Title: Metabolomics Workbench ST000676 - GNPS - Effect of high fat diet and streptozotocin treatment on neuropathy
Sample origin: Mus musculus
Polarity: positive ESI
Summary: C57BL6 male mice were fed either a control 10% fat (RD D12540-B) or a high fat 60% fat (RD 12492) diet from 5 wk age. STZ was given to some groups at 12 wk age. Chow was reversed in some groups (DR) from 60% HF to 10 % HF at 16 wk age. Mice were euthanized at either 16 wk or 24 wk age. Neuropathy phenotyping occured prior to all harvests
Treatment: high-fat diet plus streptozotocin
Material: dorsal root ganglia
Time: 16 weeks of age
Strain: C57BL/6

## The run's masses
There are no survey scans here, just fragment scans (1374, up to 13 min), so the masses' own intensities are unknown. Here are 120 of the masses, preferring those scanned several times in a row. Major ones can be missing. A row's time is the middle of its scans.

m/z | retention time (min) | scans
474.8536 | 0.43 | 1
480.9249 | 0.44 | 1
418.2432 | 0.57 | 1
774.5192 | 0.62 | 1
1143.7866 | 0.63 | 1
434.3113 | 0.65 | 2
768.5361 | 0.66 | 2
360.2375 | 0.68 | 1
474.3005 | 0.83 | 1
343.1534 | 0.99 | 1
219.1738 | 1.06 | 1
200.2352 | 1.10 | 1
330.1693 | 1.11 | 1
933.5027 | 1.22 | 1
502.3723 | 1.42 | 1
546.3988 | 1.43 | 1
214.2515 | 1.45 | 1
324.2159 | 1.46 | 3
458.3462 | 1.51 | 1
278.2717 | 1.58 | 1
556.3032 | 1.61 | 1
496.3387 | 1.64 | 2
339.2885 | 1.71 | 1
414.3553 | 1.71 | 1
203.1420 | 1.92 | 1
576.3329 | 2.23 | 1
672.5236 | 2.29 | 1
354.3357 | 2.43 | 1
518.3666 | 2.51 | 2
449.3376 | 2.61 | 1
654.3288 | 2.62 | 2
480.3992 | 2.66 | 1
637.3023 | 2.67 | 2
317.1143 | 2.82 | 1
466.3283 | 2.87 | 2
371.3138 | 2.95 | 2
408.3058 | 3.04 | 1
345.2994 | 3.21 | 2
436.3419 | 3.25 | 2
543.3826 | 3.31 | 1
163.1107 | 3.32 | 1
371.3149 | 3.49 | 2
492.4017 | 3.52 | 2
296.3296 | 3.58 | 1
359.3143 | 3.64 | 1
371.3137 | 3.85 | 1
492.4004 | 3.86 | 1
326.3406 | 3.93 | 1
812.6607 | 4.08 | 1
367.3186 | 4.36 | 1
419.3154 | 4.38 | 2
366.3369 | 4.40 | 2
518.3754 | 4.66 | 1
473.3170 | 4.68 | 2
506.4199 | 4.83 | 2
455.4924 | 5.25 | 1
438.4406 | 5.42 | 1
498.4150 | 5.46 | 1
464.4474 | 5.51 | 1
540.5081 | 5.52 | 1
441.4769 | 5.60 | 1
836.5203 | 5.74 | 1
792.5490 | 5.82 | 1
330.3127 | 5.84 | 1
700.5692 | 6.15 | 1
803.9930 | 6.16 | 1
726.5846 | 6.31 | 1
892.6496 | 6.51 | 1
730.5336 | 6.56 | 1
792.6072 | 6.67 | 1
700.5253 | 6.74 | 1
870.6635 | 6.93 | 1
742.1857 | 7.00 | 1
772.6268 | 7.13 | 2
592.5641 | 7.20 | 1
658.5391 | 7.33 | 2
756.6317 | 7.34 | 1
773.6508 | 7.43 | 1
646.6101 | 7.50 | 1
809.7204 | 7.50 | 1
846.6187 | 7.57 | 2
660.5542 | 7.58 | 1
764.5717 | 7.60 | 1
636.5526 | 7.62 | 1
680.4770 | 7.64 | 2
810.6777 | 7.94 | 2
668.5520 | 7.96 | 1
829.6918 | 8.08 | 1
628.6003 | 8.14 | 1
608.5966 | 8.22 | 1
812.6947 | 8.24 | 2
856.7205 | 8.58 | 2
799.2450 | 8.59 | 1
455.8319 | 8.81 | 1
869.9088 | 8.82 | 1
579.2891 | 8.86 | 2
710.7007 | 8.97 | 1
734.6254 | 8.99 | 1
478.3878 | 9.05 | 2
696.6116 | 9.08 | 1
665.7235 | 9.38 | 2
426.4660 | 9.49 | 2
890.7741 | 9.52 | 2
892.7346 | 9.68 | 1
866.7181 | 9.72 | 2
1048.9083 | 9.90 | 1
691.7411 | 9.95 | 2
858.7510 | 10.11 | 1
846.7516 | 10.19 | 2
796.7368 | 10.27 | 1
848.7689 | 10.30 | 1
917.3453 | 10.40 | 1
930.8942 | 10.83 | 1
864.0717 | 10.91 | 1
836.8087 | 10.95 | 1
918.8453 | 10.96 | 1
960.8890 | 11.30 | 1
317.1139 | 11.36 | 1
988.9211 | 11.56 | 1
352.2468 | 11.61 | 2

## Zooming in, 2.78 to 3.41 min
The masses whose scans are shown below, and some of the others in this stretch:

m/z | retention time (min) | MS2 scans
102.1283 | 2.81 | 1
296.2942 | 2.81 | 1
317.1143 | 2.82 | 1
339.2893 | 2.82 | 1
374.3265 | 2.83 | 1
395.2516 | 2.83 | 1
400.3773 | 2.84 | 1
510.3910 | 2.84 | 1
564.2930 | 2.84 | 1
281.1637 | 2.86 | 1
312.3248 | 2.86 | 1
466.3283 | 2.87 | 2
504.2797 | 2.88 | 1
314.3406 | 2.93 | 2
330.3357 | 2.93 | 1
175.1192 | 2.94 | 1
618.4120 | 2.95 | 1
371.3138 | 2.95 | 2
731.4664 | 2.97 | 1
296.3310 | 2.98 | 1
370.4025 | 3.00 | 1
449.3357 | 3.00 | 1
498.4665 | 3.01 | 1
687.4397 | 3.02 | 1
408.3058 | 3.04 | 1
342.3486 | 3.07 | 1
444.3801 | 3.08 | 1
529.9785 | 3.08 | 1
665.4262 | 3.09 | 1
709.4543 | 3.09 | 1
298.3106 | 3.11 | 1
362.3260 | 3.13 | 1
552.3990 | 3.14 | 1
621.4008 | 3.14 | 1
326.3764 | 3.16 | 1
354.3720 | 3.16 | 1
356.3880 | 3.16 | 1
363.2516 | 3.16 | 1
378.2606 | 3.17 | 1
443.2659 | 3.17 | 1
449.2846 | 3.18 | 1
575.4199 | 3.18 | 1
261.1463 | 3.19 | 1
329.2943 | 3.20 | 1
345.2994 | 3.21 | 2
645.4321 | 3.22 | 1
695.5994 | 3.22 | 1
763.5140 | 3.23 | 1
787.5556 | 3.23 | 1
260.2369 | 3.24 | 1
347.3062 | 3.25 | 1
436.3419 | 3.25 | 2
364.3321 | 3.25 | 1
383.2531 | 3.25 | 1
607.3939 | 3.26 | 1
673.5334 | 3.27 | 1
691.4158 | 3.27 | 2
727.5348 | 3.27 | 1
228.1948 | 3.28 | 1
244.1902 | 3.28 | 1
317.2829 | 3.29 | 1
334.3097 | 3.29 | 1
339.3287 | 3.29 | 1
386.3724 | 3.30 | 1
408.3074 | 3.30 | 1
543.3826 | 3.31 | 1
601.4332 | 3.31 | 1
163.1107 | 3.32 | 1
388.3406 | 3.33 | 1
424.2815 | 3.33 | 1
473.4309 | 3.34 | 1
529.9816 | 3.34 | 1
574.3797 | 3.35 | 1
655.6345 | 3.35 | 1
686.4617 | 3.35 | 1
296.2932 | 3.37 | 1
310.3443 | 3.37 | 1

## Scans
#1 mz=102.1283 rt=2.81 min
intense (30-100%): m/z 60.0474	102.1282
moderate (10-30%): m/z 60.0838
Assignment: Best ion formula, uncertain: C6H16N+.

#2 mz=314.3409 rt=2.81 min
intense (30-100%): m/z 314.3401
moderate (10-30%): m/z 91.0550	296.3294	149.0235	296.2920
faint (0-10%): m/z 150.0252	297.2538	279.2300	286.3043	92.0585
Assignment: Best ion formula, uncertain: C20H44NO+.

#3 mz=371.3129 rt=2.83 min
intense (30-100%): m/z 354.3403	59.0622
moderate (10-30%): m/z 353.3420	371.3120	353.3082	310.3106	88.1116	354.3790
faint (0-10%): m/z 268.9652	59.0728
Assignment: Best ion formula, uncertain: C22H43O4+. This scan alone may not settle the call.

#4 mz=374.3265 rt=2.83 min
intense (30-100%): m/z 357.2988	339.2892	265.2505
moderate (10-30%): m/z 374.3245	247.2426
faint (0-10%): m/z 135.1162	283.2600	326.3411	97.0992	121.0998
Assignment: Probably MG 18:1, C21H40O4, as [M+NH4]+.
Assigned peaks:
135.1162: C10H15+
247.2426: C18H31+
265.2505: C18H33O+
339.2892: C21H39O3+ (loss of H2O + NH3)
357.2988: C21H41O4+ (loss of NH3)
374.3245: C21H44NO4+ precursor

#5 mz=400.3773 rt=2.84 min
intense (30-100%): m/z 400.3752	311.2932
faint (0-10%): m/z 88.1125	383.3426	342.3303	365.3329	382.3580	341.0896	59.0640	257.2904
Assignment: Best ion formula, uncertain: C24H50NO3+. This scan alone may not settle the call.
Structure candidates for C24H50NO3 [M]+, most likely first:
0.18 2-hydroxyethyl-dimethyl-(2-octadecanoyloxyethyl)azanium, CCCCCCCCCCCCCCCCCC(=O)OCC[N+](C)(C)CCO
0.82 something else
Assigned peaks:
88.1125: C5H14N+
311.2932: C20H39O2+ (loss of C4H11NO)
400.3752: C24H50NO3+ precursor

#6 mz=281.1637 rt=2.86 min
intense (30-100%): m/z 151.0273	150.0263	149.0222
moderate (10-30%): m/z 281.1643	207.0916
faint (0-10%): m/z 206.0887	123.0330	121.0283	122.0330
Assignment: Best ion formula, uncertain: C16H23O4+. What was isolated is the M+2 isotope of that ion.

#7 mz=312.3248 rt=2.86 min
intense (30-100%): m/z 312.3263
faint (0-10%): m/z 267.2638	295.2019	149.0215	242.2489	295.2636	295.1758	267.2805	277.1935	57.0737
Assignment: Best ion formula, uncertain: C20H42NO+.

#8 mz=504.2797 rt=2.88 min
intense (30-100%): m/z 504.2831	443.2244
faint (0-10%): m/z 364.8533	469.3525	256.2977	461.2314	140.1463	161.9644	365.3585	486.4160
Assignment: Best ion formula, uncertain: C23H48KNO6P+. Another ion of the same compound would help confirm this.

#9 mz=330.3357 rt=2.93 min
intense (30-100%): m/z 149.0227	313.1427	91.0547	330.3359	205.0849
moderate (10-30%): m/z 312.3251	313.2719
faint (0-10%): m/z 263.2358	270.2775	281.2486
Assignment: Best ion formula, uncertain: C20H44NO2+. Much of the strong signal is not assigned to this ion.

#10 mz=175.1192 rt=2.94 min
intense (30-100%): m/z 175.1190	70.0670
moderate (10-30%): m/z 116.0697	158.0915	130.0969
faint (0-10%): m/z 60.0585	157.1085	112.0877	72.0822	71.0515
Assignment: [M+H]+, C6H14N4O2, N=C(N)NCCCC(N)C(=O)O, Arginine [level 2]. Belongs to Organic acids and derivatives > Carboxylic acids and derivatives.
Assigned peaks:
112.0877: C5H10N3+ (loss of CH5NO2)
116.0697: C5H10NO2+ (*CCCC(N)C(=O)O)
130.0969: C5H12N3O+ (loss of CH3NO)
157.1085: C6H13N4O+ (loss of H2O)
158.0915: C6H12N3O2+ (loss of NH3)
175.1190: C6H15N4O2+ precursor

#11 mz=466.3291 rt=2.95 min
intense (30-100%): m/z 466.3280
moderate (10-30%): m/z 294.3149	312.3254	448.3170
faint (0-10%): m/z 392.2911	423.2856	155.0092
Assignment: Likely formula C23H48NO6P ([M+H]+, ion C23H49NO6P+). Class: Glycerophospholipids.
Assigned peaks:
294.3149: C20H40N+ (loss of C3H9O6P)
312.3254: C20H42NO+ (loss of C3H7O5P)
392.2911: C20H43NO4P+ (loss of C3H6O2)
423.2856: C21H44O6P+ (loss of C2H5N)
448.3170: C23H47NO5P+ (loss of H2O)
466.3280: C23H49NO6P+ precursor

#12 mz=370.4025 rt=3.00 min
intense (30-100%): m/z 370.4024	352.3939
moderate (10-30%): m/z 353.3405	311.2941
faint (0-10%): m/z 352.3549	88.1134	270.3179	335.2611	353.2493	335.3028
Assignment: Best ion formula, uncertain: C24H52NO+. This scan alone may not settle the call.

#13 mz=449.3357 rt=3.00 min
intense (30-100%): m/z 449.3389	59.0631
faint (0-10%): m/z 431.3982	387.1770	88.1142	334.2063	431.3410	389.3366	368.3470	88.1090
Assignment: Best ion formula, uncertain: C26H45N2O4+. Another ion of the same compound would help confirm this.

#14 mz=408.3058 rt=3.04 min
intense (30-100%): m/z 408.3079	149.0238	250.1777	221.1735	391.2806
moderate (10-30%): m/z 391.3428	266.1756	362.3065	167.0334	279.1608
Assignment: Best ion formula, uncertain: C22H43NNaO4+. Another ion of the same compound would help confirm this.
Assigned peaks:
221.1735: C11H25O4+ (loss of C11H18NNa)
250.1777: C13H25NNaO2+ (loss of C9H18O2)
391.2806: C22H40NaO4+ (loss of NH3)
408.3079: C22H43NNaO4+ precursor

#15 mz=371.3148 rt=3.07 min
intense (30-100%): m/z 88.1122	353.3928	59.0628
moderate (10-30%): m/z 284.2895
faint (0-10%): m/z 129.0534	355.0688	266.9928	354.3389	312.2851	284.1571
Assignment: Best ion formula, uncertain: C22H43O4+. This scan alone may not settle the call.

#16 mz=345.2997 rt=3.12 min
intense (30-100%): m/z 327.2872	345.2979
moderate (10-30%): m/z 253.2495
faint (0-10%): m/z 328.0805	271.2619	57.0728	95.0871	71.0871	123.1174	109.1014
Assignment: A weak lead: MG 17:0, C20H40O4, [M+H]+. This scan alone may not settle the call.
Assigned peaks:
271.2619: C17H35O2+ (loss of C3H6O2)
327.2872: C20H39O3+ (loss of H2O)
345.2979: C20H41O4+ precursor

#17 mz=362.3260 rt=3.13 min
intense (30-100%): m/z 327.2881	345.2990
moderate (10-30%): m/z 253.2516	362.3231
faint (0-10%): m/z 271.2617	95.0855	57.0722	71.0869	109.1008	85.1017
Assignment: Comes out with scan 16, and the two masses fit one molecule, C20H40O4, as [M+H]+ there and [M+NH4]+ here. Probably MG 17:0, C20H40O4, as [M+NH4]+.
Assigned peaks:
253.2516: C17H33O+
271.2617: C17H35O2+ (loss of C3H9NO2)
327.2881: C20H39O3+ (loss of H2O + NH3)
345.2990: C20H41O4+ (loss of NH3)
362.3231: C20H44NO4+ precursor

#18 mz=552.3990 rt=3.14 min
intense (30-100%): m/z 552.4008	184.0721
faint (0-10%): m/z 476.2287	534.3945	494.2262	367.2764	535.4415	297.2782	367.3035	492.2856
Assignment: Likely formula C28H58NO7P ([M+H]+, ion C28H59NO7P+). Class: Glycerophospholipids.
Assigned peaks:
184.0721: C5H15NO4P+
297.2782: C19H37O2+
534.3945: C28H57NO6P+ (loss of H2O)
552.4008: C28H59NO7P+ precursor

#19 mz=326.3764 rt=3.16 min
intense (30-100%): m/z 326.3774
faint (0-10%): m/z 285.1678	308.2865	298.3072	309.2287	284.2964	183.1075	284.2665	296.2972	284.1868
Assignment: Best ion formula, uncertain: C22H48N+. This scan alone may not settle the call.

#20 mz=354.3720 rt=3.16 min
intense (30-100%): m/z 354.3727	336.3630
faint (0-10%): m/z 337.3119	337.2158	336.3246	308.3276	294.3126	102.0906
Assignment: Best ion formula, uncertain: C23H48NO+. This scan alone may not settle the call.
Assigned peaks:
336.3630: C23H46N+ (loss of H2O)
354.3727: C23H48NO+ precursor

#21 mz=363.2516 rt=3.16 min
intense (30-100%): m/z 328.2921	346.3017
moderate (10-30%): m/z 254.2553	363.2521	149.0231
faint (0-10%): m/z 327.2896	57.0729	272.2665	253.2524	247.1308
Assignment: Best ion formula, uncertain: C22H35O4+. Much of the strong signal is not assigned to this ion.

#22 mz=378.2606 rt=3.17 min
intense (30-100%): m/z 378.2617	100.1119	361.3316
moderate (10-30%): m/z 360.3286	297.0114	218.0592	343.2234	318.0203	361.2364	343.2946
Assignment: Best ion formula, uncertain: C22H36NO4+. This scan alone may not settle the call.

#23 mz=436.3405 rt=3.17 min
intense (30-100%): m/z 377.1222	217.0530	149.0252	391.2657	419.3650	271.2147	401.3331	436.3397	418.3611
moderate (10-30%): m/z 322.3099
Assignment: Best ion formula, uncertain: C26H46NO4+. This scan alone may not settle the call.

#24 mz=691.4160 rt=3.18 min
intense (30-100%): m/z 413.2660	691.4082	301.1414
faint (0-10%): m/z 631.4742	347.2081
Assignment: Best ion formula, uncertain: C40H60NaO8+.

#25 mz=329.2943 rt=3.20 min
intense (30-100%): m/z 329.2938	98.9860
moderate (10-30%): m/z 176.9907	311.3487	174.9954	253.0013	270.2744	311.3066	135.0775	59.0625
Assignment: Best ion formula, uncertain: C20H42OP+. Another ion of the same compound would help confirm this.

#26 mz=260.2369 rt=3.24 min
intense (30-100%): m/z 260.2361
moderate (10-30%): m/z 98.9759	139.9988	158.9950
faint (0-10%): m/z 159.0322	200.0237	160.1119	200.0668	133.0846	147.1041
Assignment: Fragments with one fitting formula: 160.1119 C11H14N+. No confident formula. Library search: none.

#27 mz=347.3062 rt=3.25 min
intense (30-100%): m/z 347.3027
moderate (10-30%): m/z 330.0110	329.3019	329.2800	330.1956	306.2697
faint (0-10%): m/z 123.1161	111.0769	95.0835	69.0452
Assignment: Fragments with one fitting formula: 123.1161 C9H15+, 69.0452 C3H5N2+. No confident formula. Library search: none.

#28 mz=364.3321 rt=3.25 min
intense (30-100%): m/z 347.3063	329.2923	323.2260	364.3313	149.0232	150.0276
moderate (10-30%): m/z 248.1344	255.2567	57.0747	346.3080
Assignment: Best ion formula, uncertain: C22H42N3O+. Another ion of the same compound would help confirm this.

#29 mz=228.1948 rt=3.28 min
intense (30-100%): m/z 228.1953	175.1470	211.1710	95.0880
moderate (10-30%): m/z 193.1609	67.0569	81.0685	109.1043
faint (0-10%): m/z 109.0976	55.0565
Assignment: Composition C13H26NO2+; not identified further. This scan alone may not settle the call.

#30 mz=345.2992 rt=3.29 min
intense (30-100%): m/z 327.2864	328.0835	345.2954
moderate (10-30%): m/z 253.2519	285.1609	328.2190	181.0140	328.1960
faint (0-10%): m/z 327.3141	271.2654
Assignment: Appears at about the same time as scan 17, and the two masses fit one molecule, C20H40O4, as [M+NH4]+ there and [M+H]+ here. The ion is then C20H41O4+.

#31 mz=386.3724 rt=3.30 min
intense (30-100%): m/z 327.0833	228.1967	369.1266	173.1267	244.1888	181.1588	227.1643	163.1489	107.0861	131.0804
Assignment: Fragments with one fitting formula: 163.1489 C12H19+, 131.0804 C5H11N2O2+, 107.0861 C8H11+. No confident formula. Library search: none.

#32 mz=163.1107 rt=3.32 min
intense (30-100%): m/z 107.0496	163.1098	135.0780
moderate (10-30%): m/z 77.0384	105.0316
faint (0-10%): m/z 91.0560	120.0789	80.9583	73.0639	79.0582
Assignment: Precursor loses C4H8 to 107.0496. Fragments with one fitting formula: 107.0496 C7H7O+, 77.0384 C6H5+. No confident formula. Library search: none.

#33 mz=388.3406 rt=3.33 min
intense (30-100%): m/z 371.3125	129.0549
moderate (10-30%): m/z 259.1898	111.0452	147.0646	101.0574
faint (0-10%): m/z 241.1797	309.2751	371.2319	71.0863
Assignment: [M+NH4]+ of C22H42O4, probably Di(2-ethylhexyl) adipate, CCCCC(CC)COC(=O)CCCCC(=O)OCC(CC)CCCC. Class: Fatty Acyls.
Structure candidates for C22H42O4 [M+NH4]+, most likely first:
0.85 Di(2-ethylhexyl) adipate, CCCCC(CC)COC(=O)CCCCC(=O)OCC(CC)CCCC
0.07 Dioctyl adipate, CCCCCCCCOC(=O)CCCCC(=O)OCCCCCCCC
0.08 something else
Assigned peaks:
129.0549: C6H9O3+
147.0646: C6H11O4+
259.1898: C14H27O4+ (*OC(=O)CCCCC(=O)OCC(CC)CCCC)
371.3125: C22H43O4+ (loss of NH3)

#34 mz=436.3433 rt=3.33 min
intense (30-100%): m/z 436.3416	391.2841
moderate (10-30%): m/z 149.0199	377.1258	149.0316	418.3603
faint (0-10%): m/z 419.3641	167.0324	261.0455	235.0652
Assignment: Composition C26H46NO4+; not identified further. This scan alone may not settle the call.

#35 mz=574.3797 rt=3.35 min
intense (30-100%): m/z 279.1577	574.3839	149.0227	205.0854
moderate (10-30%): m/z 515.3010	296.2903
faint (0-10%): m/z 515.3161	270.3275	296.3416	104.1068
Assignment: Best ion formula, uncertain: C28H58NNaO7P+. This scan alone may not settle the call.
Assigned peaks:
104.1068: C5H14NO+
149.0227: C8H5O3+
205.0854: C12H13O3+
574.3839: C28H58NNaO7P+ precursor

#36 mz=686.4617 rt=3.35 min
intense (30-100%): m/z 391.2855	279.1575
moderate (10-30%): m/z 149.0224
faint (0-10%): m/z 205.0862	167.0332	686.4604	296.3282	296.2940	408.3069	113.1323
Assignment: Best ion formula, uncertain: C40H64NO8+. Another ion of the same compound would help confirm this.
Assigned peaks:
149.0224: C8H5O3+
167.0332: C8H7O4+
205.0862: C12H13O3+
279.1575: C16H23O4+
296.2940: C19H38NO+
391.2855: C24H39O4+
686.4604: C40H64NO8+ precursor

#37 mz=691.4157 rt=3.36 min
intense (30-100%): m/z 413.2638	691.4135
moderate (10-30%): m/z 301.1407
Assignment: Composition C40H60NaO8+; not identified further. This scan alone may not settle the call.
Assigned peaks:
301.1407: C16H22NaO4+
413.2638: C24H38NaO4+
691.4135: C40H60NaO8+ precursor

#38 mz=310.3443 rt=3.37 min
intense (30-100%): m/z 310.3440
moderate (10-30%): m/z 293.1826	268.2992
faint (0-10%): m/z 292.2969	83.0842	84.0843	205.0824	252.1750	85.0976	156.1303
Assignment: Precursor loses C3H6 to 268.2992. No confident formula. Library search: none.

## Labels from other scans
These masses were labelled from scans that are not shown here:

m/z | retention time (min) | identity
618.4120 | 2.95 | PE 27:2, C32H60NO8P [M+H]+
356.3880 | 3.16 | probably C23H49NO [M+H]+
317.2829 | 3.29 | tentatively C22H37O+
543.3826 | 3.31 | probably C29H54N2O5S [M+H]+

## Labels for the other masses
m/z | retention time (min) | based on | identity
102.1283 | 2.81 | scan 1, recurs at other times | tentatively C6H16N+ (perhaps background, or a peak's tail)
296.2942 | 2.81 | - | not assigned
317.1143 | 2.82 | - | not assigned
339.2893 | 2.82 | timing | probably [M+H-H2O]+ of the molecule that gives 374.3265 (likely MG 18:1)
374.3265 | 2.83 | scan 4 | likely MG 18:1, C21H40O4 [M+NH4]+
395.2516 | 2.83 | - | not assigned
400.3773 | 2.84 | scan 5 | tentatively C24H50NO3+
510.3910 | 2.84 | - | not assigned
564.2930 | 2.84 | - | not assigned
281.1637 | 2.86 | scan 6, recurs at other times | perhaps an isotope peak of C16H23O4+ (perhaps background, or a peak's tail)
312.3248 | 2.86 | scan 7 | tentatively C20H42NO+
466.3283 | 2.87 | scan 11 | probably C23H48NO6P [M+H]+
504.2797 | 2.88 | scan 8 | tentatively C23H48KNO6P+
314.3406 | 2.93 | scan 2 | tentatively C20H44NO+
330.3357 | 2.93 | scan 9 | tentatively C20H44NO2+ (the spectrum may be mixed)
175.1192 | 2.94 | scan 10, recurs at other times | putatively Arginine, C6H14N4O2 [M+H]+ (perhaps background, or a peak's tail)
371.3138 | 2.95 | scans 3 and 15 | tentatively C22H43O4+
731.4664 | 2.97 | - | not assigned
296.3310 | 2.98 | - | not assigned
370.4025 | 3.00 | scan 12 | tentatively C24H52NO+
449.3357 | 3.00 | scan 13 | tentatively C26H45N2O4+
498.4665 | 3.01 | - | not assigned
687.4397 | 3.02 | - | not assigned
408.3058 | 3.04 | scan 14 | tentatively C22H43NNaO4+
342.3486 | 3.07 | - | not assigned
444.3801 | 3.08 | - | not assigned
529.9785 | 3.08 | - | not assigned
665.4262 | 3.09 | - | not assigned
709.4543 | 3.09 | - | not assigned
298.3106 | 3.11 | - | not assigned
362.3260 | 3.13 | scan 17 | likely MG 17:0, C20H40O4 [M+NH4]+
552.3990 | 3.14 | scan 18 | probably C28H58NO7P [M+H]+
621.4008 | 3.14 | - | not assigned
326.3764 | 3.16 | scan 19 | tentatively C22H48N+
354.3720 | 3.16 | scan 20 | tentatively C23H48NO+
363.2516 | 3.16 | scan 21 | tentatively C22H35O4+ (the spectrum may be mixed)
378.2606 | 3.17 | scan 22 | tentatively C22H36NO4+
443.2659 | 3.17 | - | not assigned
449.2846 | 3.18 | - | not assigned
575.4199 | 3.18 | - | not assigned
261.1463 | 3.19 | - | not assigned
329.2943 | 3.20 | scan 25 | tentatively C20H42OP+
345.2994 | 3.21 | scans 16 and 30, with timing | probably [M+H]+ of the molecule that gives 362.3260 (likely MG 17:0)
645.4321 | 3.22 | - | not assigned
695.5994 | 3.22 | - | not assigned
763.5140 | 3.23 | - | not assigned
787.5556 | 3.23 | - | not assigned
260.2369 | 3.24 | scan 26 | not assigned
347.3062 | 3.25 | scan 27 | not assigned
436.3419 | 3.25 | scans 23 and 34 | tentatively C26H46NO4+
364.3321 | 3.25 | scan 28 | tentatively C22H42N3O+
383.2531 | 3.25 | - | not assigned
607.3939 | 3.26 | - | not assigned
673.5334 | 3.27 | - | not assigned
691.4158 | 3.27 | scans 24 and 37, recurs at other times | tentatively C40H60NaO8+ (perhaps background, or a peak's tail)
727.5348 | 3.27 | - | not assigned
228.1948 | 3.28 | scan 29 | probably C13H26NO2+
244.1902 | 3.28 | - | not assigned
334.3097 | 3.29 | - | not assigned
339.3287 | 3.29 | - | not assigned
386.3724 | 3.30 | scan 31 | not assigned
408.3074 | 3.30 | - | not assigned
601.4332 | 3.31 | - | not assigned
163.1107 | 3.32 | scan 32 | not assigned
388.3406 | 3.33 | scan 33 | likely Di(2-ethylhexyl) adipate, C22H42O4 [M+NH4]+, usually a lab contaminant
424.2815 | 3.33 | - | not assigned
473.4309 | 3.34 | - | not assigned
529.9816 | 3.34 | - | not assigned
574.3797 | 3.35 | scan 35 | tentatively C28H58NNaO7P+
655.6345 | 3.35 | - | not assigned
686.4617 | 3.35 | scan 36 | tentatively C40H64NO8+
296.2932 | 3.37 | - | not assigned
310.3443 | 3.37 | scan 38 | not assigned

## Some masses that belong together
- At 2.83 min, 2 masses probably come from one molecule, likely MG 18:1 (C21H40O4): 374.3265 [M+NH4]+ and 339.2893 [M+H-H2O]+.
- At 3.13 min, 2 masses probably come from one molecule, likely MG 17:0 (C20H40O4): 362.3260 [M+NH4]+ and 345.2994 [M+H]+.